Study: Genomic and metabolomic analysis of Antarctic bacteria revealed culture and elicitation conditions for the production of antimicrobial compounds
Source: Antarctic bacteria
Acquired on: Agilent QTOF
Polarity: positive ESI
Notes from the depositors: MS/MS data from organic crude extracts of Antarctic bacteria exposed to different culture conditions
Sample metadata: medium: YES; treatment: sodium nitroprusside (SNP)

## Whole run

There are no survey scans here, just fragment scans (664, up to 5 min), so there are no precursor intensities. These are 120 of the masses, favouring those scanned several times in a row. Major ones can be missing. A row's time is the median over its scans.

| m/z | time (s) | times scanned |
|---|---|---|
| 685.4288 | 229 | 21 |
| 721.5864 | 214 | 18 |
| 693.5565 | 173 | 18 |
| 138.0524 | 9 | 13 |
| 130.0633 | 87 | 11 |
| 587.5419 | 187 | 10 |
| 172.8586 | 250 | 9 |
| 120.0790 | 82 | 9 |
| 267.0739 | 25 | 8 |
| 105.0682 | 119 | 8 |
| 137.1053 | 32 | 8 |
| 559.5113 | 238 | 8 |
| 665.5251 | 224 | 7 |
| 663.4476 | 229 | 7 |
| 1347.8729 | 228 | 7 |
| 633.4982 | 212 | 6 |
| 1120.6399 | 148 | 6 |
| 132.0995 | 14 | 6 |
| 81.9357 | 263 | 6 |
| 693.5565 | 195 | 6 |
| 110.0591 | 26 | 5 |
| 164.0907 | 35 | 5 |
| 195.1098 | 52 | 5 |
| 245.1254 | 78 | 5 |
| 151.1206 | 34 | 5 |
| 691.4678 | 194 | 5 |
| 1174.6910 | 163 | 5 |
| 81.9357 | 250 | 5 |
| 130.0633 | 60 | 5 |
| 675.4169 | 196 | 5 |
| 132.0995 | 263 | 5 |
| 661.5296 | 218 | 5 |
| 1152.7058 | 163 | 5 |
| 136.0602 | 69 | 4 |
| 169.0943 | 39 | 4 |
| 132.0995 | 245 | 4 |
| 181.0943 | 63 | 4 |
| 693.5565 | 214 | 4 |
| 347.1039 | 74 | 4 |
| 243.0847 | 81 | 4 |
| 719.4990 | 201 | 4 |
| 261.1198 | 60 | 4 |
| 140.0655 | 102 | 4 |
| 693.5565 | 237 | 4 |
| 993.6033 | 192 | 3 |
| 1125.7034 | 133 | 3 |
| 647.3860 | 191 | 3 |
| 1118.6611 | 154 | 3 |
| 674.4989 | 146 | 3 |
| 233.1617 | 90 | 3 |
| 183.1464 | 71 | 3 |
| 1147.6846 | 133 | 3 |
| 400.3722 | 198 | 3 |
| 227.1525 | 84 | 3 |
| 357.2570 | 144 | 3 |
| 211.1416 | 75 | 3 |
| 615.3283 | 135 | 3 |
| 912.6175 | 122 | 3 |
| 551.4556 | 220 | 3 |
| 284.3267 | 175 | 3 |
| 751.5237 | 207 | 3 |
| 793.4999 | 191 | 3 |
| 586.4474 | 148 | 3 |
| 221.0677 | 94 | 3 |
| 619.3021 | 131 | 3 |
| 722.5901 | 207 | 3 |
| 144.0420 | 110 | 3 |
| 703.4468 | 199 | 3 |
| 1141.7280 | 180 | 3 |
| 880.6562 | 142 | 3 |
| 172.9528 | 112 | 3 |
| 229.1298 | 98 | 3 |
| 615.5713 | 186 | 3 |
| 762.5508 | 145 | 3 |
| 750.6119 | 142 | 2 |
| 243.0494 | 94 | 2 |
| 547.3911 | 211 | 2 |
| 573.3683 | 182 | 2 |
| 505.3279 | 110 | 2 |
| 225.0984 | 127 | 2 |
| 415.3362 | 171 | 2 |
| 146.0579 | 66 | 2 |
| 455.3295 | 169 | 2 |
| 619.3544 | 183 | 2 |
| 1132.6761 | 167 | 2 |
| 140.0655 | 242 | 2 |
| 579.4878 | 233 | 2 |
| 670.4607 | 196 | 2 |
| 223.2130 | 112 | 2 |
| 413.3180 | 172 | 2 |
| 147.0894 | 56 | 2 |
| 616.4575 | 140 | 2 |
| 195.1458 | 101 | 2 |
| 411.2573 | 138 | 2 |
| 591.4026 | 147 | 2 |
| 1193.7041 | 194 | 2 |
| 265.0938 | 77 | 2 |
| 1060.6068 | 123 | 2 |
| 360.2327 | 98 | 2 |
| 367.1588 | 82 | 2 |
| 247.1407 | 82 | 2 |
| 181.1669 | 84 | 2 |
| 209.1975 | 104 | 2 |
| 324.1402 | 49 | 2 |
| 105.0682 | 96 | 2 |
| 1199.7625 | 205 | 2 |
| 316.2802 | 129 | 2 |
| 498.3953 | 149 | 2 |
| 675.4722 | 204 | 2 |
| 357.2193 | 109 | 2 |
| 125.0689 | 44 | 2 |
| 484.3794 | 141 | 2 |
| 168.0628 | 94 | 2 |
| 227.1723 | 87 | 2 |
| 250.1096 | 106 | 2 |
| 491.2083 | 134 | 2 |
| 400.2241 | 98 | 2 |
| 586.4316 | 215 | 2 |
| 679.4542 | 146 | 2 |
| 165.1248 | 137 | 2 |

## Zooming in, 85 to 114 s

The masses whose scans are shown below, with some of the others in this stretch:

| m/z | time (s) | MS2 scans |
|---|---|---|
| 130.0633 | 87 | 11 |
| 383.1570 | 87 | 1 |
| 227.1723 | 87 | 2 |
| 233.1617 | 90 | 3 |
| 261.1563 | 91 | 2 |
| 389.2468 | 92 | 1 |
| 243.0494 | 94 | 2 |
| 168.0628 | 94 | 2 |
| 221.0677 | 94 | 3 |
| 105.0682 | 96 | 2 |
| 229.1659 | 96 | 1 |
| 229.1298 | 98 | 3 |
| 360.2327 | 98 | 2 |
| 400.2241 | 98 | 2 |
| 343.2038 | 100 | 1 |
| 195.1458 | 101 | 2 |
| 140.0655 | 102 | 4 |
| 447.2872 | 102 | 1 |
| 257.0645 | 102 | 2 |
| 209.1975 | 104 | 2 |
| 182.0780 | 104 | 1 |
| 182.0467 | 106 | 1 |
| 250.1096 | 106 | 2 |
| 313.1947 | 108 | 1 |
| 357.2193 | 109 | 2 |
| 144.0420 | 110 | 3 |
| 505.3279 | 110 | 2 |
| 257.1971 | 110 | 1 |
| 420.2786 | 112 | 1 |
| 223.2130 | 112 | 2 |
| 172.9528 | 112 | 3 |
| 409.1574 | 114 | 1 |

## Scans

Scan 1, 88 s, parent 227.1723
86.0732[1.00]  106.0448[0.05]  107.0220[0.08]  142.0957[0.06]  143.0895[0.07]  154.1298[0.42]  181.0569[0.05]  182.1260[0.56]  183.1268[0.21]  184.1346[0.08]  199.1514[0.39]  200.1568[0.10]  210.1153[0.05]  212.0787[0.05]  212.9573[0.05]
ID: Ion formula probably C12H23N2O2+. A better scan would help confirm this.

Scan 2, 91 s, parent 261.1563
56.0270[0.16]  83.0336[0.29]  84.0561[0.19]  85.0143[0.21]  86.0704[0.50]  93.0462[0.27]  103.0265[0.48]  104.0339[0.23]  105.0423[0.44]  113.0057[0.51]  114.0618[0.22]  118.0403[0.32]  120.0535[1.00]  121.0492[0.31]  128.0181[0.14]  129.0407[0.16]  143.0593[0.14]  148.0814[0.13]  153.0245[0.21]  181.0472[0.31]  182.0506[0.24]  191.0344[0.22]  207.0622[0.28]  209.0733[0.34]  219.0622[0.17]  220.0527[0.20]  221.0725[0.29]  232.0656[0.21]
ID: Ion formula probably C15H21N2O2+. A better scan would help confirm this. Some main peaks are unassigned, so the spectrum may be mixed.

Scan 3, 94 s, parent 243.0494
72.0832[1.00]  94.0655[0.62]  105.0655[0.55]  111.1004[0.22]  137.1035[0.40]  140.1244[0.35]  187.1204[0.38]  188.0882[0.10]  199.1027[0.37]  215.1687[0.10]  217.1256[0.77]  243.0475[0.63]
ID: Ion formula probably C14H8N2NaO+. Another ion of the same compound would help confirm this.

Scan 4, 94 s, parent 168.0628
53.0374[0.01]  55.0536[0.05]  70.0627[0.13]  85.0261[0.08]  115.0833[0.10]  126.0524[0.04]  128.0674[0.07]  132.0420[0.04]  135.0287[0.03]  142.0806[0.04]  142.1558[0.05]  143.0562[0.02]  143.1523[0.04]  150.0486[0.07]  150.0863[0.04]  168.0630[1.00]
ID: Ion formula probably C6H11NNaO3+. A better scan would help confirm this.

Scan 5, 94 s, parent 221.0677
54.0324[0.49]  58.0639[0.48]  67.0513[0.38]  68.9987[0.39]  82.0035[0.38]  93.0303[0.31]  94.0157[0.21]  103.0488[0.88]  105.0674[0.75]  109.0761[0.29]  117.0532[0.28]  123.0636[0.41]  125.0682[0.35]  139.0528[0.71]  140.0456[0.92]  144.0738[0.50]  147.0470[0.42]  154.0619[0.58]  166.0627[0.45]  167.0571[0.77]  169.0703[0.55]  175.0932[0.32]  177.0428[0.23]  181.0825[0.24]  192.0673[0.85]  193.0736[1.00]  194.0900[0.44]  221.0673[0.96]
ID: Mass differences fit CO to 193.0736. Small ions: 117.0532 C5H9O3+, 109.0761 C6H9N2+, 103.0488 C3H7N2O2+, 58.0639 C3H8N+, 54.0324 C3H4N+. Tentative formulas, best first: C7H14N2O4P+ 0.10. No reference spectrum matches.

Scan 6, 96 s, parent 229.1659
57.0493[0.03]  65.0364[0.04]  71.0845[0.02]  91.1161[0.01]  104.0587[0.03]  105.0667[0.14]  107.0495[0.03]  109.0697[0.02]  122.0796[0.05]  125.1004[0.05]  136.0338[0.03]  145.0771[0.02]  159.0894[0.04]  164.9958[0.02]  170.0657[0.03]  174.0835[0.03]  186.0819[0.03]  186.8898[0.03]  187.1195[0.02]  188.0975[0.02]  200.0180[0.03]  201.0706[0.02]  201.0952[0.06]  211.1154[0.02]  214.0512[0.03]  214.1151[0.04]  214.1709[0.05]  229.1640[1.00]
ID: Mass differences fit C3H6 to 187.1195. Small ions: 71.0845 C5H11+. Formula: undetermined. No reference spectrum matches.

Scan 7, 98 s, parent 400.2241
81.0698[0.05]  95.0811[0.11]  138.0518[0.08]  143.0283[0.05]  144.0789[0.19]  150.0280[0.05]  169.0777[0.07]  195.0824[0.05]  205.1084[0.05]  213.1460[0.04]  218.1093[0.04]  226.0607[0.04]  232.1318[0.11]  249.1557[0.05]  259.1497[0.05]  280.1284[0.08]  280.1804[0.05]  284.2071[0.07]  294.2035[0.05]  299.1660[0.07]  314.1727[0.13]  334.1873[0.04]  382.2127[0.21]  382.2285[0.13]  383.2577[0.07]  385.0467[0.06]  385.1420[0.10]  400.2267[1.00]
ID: Mass differences fit H2O to 382.2127. Small ions: 81.0698 C6H9+. Tentative formulas, best first: C19H34N3O4S+ 0.23. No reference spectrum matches.

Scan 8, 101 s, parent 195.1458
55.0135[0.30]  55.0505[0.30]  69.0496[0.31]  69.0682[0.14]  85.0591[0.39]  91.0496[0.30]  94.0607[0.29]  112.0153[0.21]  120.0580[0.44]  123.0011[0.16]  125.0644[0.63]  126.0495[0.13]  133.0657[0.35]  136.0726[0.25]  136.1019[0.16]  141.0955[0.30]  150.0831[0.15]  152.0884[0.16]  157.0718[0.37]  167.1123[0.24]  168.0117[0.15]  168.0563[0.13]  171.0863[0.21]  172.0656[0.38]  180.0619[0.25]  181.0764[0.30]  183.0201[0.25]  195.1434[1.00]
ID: Mass differences fit C3H9N to 136.0726. Small ions: 69.0682 C5H9+. Formula: undetermined. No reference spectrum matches.

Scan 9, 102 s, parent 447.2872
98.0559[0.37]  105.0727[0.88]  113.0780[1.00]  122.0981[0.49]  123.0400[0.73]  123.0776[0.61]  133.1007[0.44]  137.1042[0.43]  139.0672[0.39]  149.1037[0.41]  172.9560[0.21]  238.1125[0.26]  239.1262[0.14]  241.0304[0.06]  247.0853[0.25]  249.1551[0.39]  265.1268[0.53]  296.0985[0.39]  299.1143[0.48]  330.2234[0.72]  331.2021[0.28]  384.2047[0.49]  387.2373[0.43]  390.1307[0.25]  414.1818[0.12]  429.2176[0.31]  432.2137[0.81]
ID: Ion formula probably C21H44NaO8+. Another ion of the same compound would help confirm this.

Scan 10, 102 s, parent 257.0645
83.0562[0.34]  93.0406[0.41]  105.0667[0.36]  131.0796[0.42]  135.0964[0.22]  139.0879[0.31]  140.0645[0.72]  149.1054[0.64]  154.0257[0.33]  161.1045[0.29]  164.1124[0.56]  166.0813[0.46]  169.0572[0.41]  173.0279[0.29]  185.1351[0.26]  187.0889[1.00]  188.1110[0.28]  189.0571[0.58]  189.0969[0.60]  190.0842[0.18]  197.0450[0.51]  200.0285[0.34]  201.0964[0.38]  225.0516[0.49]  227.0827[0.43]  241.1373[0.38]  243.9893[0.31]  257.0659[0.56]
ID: Mass differences fit C2H4O2 to 197.0450. Small ions: 131.0796 C5H11N2O2+. Formula: undetermined. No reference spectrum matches.

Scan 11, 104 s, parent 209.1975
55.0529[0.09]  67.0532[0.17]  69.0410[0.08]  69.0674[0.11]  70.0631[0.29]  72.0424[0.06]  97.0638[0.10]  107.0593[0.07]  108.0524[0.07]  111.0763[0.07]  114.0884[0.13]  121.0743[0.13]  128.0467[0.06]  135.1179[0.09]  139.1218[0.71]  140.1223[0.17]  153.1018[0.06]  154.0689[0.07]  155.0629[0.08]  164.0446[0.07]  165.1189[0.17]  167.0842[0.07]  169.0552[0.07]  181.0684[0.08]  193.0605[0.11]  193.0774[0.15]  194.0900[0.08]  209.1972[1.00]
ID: Formula: undetermined. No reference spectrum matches.

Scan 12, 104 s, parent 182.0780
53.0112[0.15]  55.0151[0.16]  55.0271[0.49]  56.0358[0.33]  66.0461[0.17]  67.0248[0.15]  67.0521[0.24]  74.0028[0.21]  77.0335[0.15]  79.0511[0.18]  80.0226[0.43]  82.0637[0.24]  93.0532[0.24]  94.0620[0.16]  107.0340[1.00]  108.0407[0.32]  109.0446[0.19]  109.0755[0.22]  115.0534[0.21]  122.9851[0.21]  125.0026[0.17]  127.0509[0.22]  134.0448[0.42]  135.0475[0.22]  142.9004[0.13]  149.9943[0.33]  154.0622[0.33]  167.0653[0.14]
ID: Small ions: 93.0532 C3H9O3+. Formula: undetermined. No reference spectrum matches.

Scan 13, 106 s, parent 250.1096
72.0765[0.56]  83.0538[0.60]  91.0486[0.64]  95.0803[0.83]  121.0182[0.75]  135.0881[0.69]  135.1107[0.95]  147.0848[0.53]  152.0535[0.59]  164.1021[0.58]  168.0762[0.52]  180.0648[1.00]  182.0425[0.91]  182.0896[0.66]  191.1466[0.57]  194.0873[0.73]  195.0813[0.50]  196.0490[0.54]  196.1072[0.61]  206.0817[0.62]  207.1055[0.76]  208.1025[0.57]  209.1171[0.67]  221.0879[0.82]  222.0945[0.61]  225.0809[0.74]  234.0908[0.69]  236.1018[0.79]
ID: Ion formula probably C11H16N5S+. A better scan would help confirm this. Some main peaks are unassigned, so the spectrum may be mixed.

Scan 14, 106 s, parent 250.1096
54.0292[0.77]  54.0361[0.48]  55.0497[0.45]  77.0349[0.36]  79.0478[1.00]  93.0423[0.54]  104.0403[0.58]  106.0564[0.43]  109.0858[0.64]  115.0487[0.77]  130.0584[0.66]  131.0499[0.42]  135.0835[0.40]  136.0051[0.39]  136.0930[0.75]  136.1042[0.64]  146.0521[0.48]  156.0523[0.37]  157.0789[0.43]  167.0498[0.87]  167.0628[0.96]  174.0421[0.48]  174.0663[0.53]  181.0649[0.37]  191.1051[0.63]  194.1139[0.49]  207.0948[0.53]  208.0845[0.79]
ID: Ion formula probably C11H16N5S+. A better scan would help confirm this. Some main peaks are unassigned, so the spectrum may be mixed.

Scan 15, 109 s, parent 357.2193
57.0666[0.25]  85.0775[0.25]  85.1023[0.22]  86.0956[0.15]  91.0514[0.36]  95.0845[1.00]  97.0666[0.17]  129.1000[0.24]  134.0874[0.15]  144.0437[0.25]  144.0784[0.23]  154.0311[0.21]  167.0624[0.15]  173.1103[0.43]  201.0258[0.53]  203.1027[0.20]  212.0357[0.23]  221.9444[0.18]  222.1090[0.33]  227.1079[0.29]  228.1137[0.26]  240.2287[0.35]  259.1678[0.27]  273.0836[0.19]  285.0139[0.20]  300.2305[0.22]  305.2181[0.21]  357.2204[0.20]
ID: Small ions: 86.0956 C5H12N+, 85.1023 C6H13+. Formula: undetermined. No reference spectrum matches.

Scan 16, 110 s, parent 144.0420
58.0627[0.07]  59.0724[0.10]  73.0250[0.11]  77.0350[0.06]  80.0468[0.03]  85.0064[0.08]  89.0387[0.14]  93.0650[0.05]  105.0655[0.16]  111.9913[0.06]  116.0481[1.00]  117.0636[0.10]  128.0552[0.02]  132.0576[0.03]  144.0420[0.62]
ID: Mass differences fit CO to 116.0481. Small ions: 89.0387 C7H5+. Formula: undetermined. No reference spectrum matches.

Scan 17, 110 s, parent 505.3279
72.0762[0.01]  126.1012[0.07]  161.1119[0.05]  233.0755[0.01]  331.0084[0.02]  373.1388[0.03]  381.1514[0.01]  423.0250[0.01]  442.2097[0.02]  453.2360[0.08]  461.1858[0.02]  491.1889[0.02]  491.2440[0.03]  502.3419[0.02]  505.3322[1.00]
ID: Ion formula C24H50NaO9+; adduct and structure open. Another ion of the same compound would help confirm this.

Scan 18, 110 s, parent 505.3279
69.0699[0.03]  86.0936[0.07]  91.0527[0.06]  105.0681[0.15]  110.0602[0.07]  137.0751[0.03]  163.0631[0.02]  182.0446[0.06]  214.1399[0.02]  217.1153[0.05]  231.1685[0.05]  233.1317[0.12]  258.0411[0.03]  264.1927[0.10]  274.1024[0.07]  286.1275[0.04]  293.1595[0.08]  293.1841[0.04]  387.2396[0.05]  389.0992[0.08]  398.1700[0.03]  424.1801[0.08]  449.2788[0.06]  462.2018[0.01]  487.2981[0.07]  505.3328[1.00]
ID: Ion formula probably C24H50NaO9+. Another ion of the same compound would help confirm this.

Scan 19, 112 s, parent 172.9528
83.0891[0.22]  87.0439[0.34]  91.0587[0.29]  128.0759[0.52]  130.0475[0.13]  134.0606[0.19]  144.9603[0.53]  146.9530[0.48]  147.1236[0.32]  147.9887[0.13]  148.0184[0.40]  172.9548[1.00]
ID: Formula: undetermined. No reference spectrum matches.

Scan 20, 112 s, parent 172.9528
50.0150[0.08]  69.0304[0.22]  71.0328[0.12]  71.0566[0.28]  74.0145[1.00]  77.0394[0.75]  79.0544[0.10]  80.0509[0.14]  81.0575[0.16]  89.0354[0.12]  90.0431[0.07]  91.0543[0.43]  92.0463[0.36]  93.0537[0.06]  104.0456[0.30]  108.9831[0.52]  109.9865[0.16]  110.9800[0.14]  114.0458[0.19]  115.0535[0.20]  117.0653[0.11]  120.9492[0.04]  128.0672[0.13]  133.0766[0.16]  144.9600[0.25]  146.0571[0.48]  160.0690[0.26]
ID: Formula: undetermined. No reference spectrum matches.

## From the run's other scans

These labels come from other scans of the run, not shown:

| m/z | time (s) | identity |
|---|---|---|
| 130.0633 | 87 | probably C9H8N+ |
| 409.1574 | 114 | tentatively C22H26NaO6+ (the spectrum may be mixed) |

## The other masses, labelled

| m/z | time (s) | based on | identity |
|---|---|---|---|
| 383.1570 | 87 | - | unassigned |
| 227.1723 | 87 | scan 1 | tentatively C12H23N2O2+ |
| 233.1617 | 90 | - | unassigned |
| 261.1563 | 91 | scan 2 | tentatively C15H21N2O2+ (the spectrum may be mixed) |
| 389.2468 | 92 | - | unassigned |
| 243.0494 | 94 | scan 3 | tentatively C14H8N2NaO+ |
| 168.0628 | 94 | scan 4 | tentatively C6H11NNaO3+ |
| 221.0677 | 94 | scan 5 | unassigned |
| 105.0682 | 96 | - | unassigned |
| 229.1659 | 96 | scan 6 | unassigned |
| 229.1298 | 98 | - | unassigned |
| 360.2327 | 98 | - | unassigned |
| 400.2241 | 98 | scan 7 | unassigned |
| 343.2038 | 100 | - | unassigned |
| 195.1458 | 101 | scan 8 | unassigned |
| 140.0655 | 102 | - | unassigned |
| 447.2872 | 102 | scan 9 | tentatively C21H44NaO8+ |
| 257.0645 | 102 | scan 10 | unassigned |
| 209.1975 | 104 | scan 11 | unassigned |
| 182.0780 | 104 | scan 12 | unassigned |
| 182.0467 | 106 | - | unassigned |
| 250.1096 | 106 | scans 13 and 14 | tentatively C11H16N5S+ (the spectrum may be mixed) |
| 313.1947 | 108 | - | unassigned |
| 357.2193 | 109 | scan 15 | unassigned |
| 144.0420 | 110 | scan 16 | unassigned |
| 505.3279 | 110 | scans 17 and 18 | probably C24H50NaO9+ |
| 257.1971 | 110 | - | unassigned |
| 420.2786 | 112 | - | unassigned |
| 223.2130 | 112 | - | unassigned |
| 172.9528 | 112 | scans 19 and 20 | unassigned |